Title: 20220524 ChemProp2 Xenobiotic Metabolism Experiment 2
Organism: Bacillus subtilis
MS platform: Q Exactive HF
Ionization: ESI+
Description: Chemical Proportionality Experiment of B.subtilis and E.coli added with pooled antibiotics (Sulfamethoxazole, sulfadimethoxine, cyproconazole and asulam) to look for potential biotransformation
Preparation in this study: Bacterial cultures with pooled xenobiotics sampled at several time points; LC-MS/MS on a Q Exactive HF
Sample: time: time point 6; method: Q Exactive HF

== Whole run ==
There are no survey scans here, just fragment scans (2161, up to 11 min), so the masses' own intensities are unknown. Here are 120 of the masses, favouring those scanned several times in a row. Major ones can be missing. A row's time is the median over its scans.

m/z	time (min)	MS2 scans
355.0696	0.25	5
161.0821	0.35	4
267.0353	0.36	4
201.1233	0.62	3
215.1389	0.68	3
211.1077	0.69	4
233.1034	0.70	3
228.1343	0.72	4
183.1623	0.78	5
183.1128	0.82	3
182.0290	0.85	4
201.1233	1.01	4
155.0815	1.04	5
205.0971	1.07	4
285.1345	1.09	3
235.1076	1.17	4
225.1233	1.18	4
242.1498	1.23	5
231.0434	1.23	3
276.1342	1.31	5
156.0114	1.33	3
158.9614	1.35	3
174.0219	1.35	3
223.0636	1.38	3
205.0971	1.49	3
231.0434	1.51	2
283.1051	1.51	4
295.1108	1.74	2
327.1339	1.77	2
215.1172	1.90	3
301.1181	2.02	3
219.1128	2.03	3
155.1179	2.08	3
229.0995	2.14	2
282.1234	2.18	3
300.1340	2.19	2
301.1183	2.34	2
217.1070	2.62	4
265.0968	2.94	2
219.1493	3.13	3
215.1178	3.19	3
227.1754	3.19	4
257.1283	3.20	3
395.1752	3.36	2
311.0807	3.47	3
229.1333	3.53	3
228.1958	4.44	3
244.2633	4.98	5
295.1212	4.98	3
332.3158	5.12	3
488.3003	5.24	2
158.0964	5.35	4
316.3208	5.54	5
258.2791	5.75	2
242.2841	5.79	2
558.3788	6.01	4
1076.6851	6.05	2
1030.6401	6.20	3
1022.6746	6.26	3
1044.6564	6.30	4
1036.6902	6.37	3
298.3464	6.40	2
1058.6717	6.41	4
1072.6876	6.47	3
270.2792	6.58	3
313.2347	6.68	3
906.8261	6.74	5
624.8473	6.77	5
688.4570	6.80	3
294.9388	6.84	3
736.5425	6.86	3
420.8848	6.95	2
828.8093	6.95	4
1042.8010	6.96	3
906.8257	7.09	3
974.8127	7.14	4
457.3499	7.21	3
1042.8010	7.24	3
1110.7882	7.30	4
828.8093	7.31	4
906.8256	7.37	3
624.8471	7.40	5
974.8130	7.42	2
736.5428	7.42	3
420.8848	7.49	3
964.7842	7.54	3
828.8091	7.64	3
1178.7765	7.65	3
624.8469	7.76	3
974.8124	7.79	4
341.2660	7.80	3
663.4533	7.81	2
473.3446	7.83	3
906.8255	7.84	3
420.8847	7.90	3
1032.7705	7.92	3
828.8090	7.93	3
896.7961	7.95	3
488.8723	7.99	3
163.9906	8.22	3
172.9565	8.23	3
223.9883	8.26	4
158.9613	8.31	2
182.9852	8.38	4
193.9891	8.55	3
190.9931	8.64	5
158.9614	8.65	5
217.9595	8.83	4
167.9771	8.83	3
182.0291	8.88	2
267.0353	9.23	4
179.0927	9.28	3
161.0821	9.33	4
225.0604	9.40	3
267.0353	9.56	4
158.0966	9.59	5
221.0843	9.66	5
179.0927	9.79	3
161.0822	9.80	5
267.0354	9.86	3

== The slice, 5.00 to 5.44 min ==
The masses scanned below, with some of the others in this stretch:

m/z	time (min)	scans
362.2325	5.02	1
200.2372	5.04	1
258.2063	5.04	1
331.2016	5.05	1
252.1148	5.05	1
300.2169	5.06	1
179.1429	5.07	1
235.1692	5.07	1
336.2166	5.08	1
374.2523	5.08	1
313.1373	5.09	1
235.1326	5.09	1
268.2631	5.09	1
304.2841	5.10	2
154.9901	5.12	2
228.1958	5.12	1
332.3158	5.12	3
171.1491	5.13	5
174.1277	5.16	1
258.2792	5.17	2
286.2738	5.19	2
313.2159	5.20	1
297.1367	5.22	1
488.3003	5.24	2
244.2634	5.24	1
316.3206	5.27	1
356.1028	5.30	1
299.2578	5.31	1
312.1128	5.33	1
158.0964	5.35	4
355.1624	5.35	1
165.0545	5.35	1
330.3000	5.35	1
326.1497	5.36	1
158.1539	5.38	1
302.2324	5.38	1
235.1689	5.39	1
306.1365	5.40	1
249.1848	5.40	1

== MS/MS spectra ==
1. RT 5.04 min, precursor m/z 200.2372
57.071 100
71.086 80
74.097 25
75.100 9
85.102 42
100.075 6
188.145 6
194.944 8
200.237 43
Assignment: The ion is C13H30N+. Likely class: Organonitrogen compounds.
Annotated peaks:
  200.237 C13H30N+ precursor
  85.102 C6H13+
  74.097 C4H12N+
  71.086 C5H11+
  57.071 C4H9+

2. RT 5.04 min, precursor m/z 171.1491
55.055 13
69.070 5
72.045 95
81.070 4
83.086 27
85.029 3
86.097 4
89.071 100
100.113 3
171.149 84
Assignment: Ion C9H19N2O+, likely [M+H]+ of C9H18N2O; structure open.
Annotated peaks:
  171.149 C9H19N2O+ precursor
  89.071 C3H9N2O+
  83.086 C6H11+
  81.070 C6H9+
  72.045 C3H6NO+
  69.070 C5H9+
  55.055 C4H7+
Candidates for C9H18N2O [M+H]+, with the chance of each:
  3-Cyclohexyl-1,1-dimethylurea, CN(C)C(=O)NC1CCCCC1 (0.28)
  not listed (0.72)

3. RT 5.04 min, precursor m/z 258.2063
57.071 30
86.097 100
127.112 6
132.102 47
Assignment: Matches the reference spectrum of Leu-C8:0. Formula C14H27NO3, ion [M+H]+, structure CCCCCCCC(=O)NC(CC(C)C)C(=O)O. No standard was run, so an isomer is possible.
Annotated peaks:
  132.102 C6H14NO2+
  127.112 C8H15O+
  86.097 C5H12N+
  57.071 C4H9+

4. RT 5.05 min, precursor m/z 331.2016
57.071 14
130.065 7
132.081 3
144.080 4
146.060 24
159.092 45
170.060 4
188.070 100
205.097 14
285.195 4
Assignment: Neutral formula C19H26N2O3 ([M+H]+); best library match Trp-C8:0, SMILES CCCCCCCC(=O)NC(Cc1c[nH]c2ccccc12)C(=O)O.
Annotated peaks:
  205.097 C11H13N2O2+ (*NC(Cc1c[nH]c2ccccc12)C(=O)O)
  188.070 C11H10NO2+ (*C(Cc1c[nH]c2ccccc12)C(=O)O)
  170.060 C11H8NO+
  159.092 C10H11N2+ tryptophan immonium
  146.060 C9H8NO+
  144.080 C10H10N+
  132.081 C9H10N+ (*Cc1c[nH]c2ccccc12)
  130.065 C9H8N+ indolylmethyl (quinolinium)
  57.071 C4H9+ (*CCCC)

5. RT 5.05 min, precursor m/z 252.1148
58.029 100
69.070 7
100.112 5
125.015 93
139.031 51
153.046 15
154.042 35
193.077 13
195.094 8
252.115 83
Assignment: Ion C14H19ClNO+, likely [M+H]+ of C14H18ClNO; structure open. Likely class: Benzene and substituted derivatives.
Annotated peaks:
  252.115 C14H19ClNO+ precursor
  195.094 C12H16Cl+
  193.077 C12H14Cl+
  154.042 C8H9ClN+
  153.046 C9H10Cl+
  139.031 C8H8Cl+
  125.015 C7H6Cl+
  100.112 C6H14N+
  69.070 C5H9+
  58.029 C2H4NO+

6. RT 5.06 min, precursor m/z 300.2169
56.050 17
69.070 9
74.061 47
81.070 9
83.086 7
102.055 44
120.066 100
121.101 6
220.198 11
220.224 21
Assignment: Ion C16H30NO4+, likely [M+H]+ of C16H29NO4; structure open. Likely class: Carboxylic acids and derivatives.
Annotated peaks:
  121.101 C9H13+
  120.066 C4H10NO3+
  102.055 C4H8NO2+
  83.086 C6H11+
  81.070 C6H9+
  74.061 C3H8NO+
  69.070 C5H9+
  56.050 C3H6N+

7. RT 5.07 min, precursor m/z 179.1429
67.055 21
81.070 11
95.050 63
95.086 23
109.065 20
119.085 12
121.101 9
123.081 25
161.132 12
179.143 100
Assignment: The ion is C12H19O+.
Annotated peaks:
  179.143 C12H19O+ precursor
  123.081 C8H11O+
  121.101 C9H13+
  119.085 C9H11+
  109.065 C7H9O+
  95.086 C7H11+
  95.050 C6H7O+
  81.070 C6H9+
  67.055 C5H7+

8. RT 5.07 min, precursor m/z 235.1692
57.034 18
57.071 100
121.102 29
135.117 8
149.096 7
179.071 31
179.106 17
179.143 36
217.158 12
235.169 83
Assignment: Ion C15H23O2+, likely [M+H]+ of C15H22O2; structure open.
Annotated peaks:
  235.169 C15H23O2+ precursor
  217.158 C15H21O+
  179.143 C12H19O+
  179.106 C11H15O2+
  149.096 C10H13O+
  135.117 C10H15+
  121.102 C9H13+
  57.071 C4H9+
  57.034 C3H5O+

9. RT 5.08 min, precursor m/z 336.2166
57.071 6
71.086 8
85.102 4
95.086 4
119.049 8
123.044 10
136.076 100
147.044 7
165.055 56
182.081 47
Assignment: C10:0 N-Acyl Tyrosine, C19H29NO4, [M+H]+, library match (level 2). SMILES CCCCCCCCCC(=O)NC(Cc1ccc(O)cc1)C(=O)O Regioisomers cannot be ruled out by MS2. Class: Carboxylic acids and derivatives.
Annotated peaks:
  182.081 C9H12NO3+ (*NC(Cc1ccc(O)cc1)C(=O)O)
  165.055 C9H9O3+ (*C(Cc1ccc(O)cc1)C(=O)O)
  147.044 C9H7O2+
  136.076 C8H10NO+ tyrosine immonium
  123.044 C7H7O2+
  119.049 C8H7O+
  95.086 C7H11+
  85.102 C6H13+ (*CCCCCC)
  71.086 C5H11+ (*CCCCC)
  57.071 C4H9+ (*CCCC)

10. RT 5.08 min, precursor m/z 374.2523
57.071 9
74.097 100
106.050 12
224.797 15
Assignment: Ion formula probably C19H36NO6+. This scan alone may not settle the call.
Annotated peaks:
  106.050 C3H8NO3+
  74.097 C4H12N+
  57.071 C4H9+

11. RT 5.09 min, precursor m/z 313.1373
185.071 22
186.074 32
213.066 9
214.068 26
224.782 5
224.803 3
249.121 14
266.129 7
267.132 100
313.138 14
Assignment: Ion formula probably C12H22N2NaO6+.
Annotated peaks:
  313.138 C12H22N2NaO6+ precursor
  267.132 C11H20N2NaO4+
  249.121 C11H18N2NaO3+
  214.068 C7H13NNaO5+
  186.074 C6H13NNaO4+
  185.071 C11H9N2O+

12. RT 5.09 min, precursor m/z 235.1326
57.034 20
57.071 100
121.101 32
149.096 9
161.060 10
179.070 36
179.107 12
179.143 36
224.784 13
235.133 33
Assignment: Ion C14H19O3+, likely [M+H]+ of C14H18O3; structure open.
Annotated peaks:
  235.133 C14H19O3+ precursor
  179.143 C12H19O+
  179.107 C11H15O2+
  179.070 C10H11O3+
  161.060 C10H9O2+
  149.096 C10H13O+
  121.101 C9H13+
  57.071 C4H9+
  57.034 C3H5O+

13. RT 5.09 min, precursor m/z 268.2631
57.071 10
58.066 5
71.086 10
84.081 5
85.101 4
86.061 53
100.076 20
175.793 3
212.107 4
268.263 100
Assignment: The ion is C17H34NO+.
Annotated peaks:
  268.263 C17H34NO+ precursor
  100.076 C5H10NO+
  86.061 C4H8NO+
  85.101 C6H13+
  84.081 C5H10N+
  71.086 C5H11+
  58.066 C3H8N+
  57.071 C4H9+

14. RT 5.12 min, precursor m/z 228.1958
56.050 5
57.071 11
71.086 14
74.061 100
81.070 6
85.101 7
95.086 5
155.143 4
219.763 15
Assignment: Ion C13H26NO2+, likely [M+H]+ of C13H25NO2; structure open.
Annotated peaks:
  155.143 C10H19O+
  95.086 C7H11+
  85.101 C6H13+
  81.070 C6H9+
  74.061 C3H8NO+
  71.086 C5H11+
  57.071 C4H9+
  56.050 C3H6N+

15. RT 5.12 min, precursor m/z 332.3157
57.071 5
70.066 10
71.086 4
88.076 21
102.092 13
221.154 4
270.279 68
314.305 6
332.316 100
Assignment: The ion is C19H42NO3+. Likely class: Organonitrogen compounds.
Annotated peaks:
  332.316 C19H42NO3+ precursor
  314.305 C19H40NO2+
  270.279 C17H36NO+
  102.092 C5H12NO+
  88.076 C4H10NO+
  71.086 C5H11+
  70.066 C4H8N+
  57.071 C4H9+

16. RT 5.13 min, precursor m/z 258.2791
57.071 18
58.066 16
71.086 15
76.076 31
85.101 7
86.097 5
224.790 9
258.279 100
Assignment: Ion C16H36NO+, likely [M+H]+ of C16H35NO; structure open.
Annotated peaks:
  258.279 C16H36NO+ precursor
  86.097 C5H12N+
  85.101 C6H13+
  76.076 C3H10NO+
  71.086 C5H11+
  58.066 C3H8N+
  57.071 C4H9+

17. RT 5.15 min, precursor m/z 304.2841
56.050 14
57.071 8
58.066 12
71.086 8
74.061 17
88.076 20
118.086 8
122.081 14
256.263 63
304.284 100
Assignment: [M+H]+ of C17H37NO3; a weak lead is N,N-bis(2-hydroxyethyl)tridecan-1-amine oxide, CCCCCCCCCCCCC[N+]([O-])(CCO)CCO or something close to it. Likely class: Organonitrogen compounds.
Annotated peaks:
  304.284 C17H38NO3+ precursor
  256.263 C16H34NO+
  122.081 C4H12NO3+
  118.086 C5H12NO2+
  88.076 C4H10NO+
  74.061 C3H8NO+
  71.086 C5H11+
  58.066 C3H8N+
  57.071 C4H9+
  56.050 C3H6N+

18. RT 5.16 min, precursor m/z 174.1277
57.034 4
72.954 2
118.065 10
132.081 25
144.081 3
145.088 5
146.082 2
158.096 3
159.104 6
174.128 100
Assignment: [M+H]+ of C12H15N, probably 2,2,4-Trimethyl-1,2-dihydroquinoline, CC1=CC(C)(C)Nc2ccccc21.
Annotated peaks:
  174.128 C12H16N+ precursor
  159.104 C11H13N+•
  158.096 C11H12N+
  145.088 C10H11N+•
  144.081 C10H10N+
  132.081 C9H10N+
  118.065 C8H8N+
Candidates for C12H15N [M+H]+, with the chance of each:
  2,2,4-Trimethyl-1,2-dihydroquinoline, CC1=CC(C)(C)Nc2ccccc21 (0.76)
  not listed (0.24)

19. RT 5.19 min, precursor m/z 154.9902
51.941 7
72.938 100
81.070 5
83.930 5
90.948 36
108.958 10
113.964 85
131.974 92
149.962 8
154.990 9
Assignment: Reads as inorganic or metal-containing ion.

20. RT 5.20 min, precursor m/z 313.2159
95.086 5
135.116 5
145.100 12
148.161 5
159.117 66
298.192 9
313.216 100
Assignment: The ion is C21H29O2+.
Annotated peaks:
  313.216 C21H29O2+ precursor
  159.117 C12H15+
  145.100 C11H13+
  135.116 C10H15+
  95.086 C7H11+

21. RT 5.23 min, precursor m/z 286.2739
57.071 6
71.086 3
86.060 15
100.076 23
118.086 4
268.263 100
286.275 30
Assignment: Ion C17H36NO2+, likely [M+H]+ of C17H35NO2; structure open.
Annotated peaks:
  286.275 C17H36NO2+ precursor
  268.263 C17H34NO+
  100.076 C5H10NO+
  86.060 C4H8NO+
  57.071 C4H9+

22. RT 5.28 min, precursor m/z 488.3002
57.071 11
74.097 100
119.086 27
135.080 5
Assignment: Ion formula probably C28H42NO6+. This scan alone may not settle the call.
Annotated peaks:
  135.080 C9H11O+
  119.086 C9H11+
  74.097 C4H12N+
  57.071 C4H9+

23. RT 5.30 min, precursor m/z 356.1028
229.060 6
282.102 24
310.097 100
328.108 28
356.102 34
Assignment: [M+H]+ of C21H13N3O3, probably Pityriacitrin B, O=C(O)c1cc2c([nH]c3ccccc32)c(C(=O)c2c[nH]c3ccccc23)n1. Likely class: Harmala alkaloids.
Annotated peaks:
  356.102 C21H14N3O3+ precursor
  328.108 C20H14N3O2+
  310.097 C20H12N3O+
  282.102 C19H12N3+
  229.060 C12H9N2O3+
Candidates for C21H13N3O3 [M+H]+, with the chance of each:
  Pityriacitrin B, O=C(O)c1cc2c([nH]c3ccccc32)c(C(=O)c2c[nH]c3ccccc23)n1 (0.74)
  not listed (0.26)

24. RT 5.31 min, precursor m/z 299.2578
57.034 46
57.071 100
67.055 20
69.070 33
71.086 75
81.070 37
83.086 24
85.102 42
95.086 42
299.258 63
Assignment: Tentatively the lipid MG 15:0 (C18H36O4, [M+H-H2O]+).
Annotated peaks:
  299.258 C18H35O3+ precursor
  95.086 C7H11+
  85.102 C6H13+
  83.086 C6H11+
  81.070 C6H9+
  71.086 C5H11+
  69.070 C5H9+
  67.055 C5H7+
  57.071 C4H9+
  57.034 C3H5O+

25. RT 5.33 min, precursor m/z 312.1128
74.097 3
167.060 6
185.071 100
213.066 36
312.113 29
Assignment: Ion C20H14N3O+, likely [M+H]+ of C20H13N3O; structure open.
Annotated peaks:
  312.113 C20H14N3O+ precursor
  185.071 C11H9N2O+
  167.060 C11H7N2+
Candidates for C20H13N3O [M+H]+, with the chance of each:
  (1H-Indol-3-yl)(9H-pyrido[3,4-b]indol-1-yl)methanone, O=C(c1c[nH]c2ccccc12)c1nccc2c1[nH]c1ccccc12 (0.16)
  Marinoquinoline F, O=C(c1c[nH]c2ccccc12)c1nc2ccccc2c2cc[nH]c12 (0.10)
  not listed (0.74)

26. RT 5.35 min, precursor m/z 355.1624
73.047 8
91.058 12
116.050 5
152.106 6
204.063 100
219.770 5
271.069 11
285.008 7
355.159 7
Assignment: [M+Na]+ of C18H24N2O4, probably Isoxaben, CCC(C)(CC)c1cc(NC(=O)c2c(OC)cccc2OC)on1. Likely class: Benzene and substituted derivatives.
Annotated peaks:
  271.069 C12H12N2NaO4+
  204.063 C9H11NNaO3+
  152.106 C9H14NO+ (*c1cc(C(C)(CC)CC)no1)
  116.050 C8H6N+
Candidates for C18H24N2O4 [M+Na]+, with the chance of each:
  Isoxaben, CCC(C)(CC)c1cc(NC(=O)c2c(OC)cccc2OC)on1 (0.90)
  not listed (0.10)

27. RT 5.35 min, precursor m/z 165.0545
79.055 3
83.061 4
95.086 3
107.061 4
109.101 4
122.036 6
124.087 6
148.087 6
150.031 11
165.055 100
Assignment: The ion is C9H9O3+.

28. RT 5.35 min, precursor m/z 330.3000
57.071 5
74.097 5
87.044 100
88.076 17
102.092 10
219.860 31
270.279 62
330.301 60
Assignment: The ion is C19H40NO3+.
Annotated peaks:
  330.301 C19H40NO3+ precursor
  270.279 C17H36NO+
  102.092 C5H12NO+
  88.076 C4H10NO+
  87.044 C4H7O2+
  74.097 C4H12N+
  57.071 C4H9+
Candidates for C19H39NO3 [M+H]+, with the chance of each:
  CCCCCCCCCCCCCN(CCO)CCOC(C)=O (in silico) (0.14)
  not listed (0.86)

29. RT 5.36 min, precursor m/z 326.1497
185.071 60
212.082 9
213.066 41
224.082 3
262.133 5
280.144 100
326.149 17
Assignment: Ion C18H20N3O3+, likely [M+H]+ of C18H19N3O3; structure open.
Annotated peaks:
  326.149 C18H20N3O3+ precursor
  280.144 C17H18N3O+
  262.133 C17H16N3+
  213.066 C12H9N2O2+
  212.082 C12H10N3O+
  185.071 C11H9N2O+
Candidates for C18H19N3O3 [M+H]+, with the chance of each:
  CCC(C)C(NC(=O)c1cc2c(cn1)[nH]c1ccccc12)C(=O)O (0.05)
  CC(C)CC(NC(=O)c1nccc2c1[nH]c1ccccc12)C(=O)O (in silico) (0.04)
  CC(C)CC(NC(=O)c1cc2c(cn1)[nH]c1ccccc12)C(=O)O (0.03)
  not listed (0.88)

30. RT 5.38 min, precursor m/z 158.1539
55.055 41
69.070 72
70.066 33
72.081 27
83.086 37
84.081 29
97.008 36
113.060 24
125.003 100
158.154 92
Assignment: Ion C9H20NO+, likely [M+H]+ of C9H19NO; structure open.
Annotated peaks:
  158.154 C9H20NO+ precursor
  84.081 C5H10N+
  83.086 C6H11+
  72.081 C4H10N+
  70.066 C4H8N+
  69.070 C5H9+
  55.055 C4H7+
Candidates for C9H19NO [M+H]+, with the chance of each:
  1-Hydroxy-2,2,6,6-tetramethylpiperidine, CC1(C)CCCC(C)(C)N1O (0.35)
  1-nitrosononane, CCCCCCCCCN=O (in silico) (0.05)
  7-methyl-1-nitrosooctane, CC(C)CCCCCCN=O (0.04)
  not listed (0.56)

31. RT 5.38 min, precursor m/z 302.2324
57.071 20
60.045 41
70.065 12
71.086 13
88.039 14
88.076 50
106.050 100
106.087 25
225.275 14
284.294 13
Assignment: [M+H]+ of C16H31NO4; a weak lead is Ser-C13:0, CCCCCCCCCCCCC(=O)NC(CO)C(=O)O or something close to it. The candidate was generated in silico. Likely class: Carboxylic acids and derivatives.
Annotated peaks:
  106.087 C4H12NO2+
  106.050 C3H8NO3+
  88.076 C4H10NO+
  88.039 C3H6NO2+
  71.086 C5H11+
  70.065 C4H8N+
  60.045 C2H6NO+
  57.071 C4H9+

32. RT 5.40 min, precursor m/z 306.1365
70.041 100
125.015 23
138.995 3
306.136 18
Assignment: Ion C16H21ClN3O+, likely [M+H]+ of C16H20ClN3O; structure open. Likely class: Benzene and substituted derivatives.
Annotated peaks:
  306.136 C16H21ClN3O+ precursor
  125.015 C7H6Cl+
Candidates for C16H20ClN3O [M+H]+, with the chance of each:
  CC(C)(C1CC1)C(O)(Cn1cncn1)c1ccc(Cl)cc1 (0.20)
  not listed (0.80)

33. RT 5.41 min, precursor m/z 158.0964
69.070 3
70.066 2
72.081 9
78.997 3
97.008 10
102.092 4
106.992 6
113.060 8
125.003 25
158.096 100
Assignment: Ion formula probably C11H12N+. May be an in-source fragment.

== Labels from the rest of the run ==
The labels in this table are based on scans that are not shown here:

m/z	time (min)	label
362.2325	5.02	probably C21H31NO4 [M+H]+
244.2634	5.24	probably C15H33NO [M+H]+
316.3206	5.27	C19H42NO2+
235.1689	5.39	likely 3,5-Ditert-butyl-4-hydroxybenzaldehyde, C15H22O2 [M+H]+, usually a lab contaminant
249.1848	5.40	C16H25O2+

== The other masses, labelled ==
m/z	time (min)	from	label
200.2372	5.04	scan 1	C13H30N+
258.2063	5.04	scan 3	putatively Leu-C8:0 or an isomer, C14H27NO3 [M+H]+
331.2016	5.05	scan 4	putatively Trp-C8:0, C19H26N2O3 [M+H]+
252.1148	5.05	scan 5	probably C14H18ClNO [M+H]+
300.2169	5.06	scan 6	probably C16H29NO4 [M+H]+
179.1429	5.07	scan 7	C12H19O+
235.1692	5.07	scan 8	probably C15H22O2 [M+H]+
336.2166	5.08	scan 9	putatively C10:0 N-Acyl Tyrosine, C19H29NO4 [M+H]+
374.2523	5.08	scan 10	tentatively C19H36NO6+
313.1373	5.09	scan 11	tentatively C12H22N2NaO6+
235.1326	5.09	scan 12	probably C14H18O3 [M+H]+
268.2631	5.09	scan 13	C17H34NO+
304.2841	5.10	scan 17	tentatively N,N-bis(2-hydroxyethyl)tridecan-1-amine oxide or an isomer, C17H37NO3 [M+H]+, usually a lab contaminant
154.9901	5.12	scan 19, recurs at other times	probably an inorganic or metal-containing ion (perhaps background, or a peak's tail)
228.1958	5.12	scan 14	probably C13H25NO2 [M+H]+
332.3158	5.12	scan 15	C19H42NO3+
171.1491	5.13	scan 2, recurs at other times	probably C9H18N2O [M+H]+ (perhaps background, or a peak's tail)
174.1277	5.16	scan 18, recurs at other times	likely 2,2,4-Trimethyl-1,2-dihydroquinoline, C12H15N [M+H]+, usually a lab contaminant (perhaps background, or a peak's tail)
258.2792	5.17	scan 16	probably C16H35NO [M+H]+
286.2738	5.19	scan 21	probably C17H35NO2 [M+H]+
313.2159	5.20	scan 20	C21H29O2+
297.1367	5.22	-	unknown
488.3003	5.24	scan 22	tentatively C28H42NO6+
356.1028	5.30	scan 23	likely Pityriacitrin B, C21H13N3O3 [M+H]+
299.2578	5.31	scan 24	tentatively MG 15:0, C18H36O4 [M+H-H2O]+
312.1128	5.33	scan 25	probably C20H13N3O [M+H]+
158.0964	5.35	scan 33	tentatively C11H12N+
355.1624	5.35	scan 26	likely Isoxaben, C18H24N2O4 [M+Na]+
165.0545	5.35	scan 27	probably C9H9O3+
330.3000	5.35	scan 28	C19H40NO3+
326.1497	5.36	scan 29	probably C18H19N3O3 [M+H]+
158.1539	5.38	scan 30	probably C9H19NO [M+H]+
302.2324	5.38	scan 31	tentatively Ser-C13:0 or an isomer, C16H31NO4 [M+H]+
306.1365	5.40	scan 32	probably C16H20ClN3O [M+H]+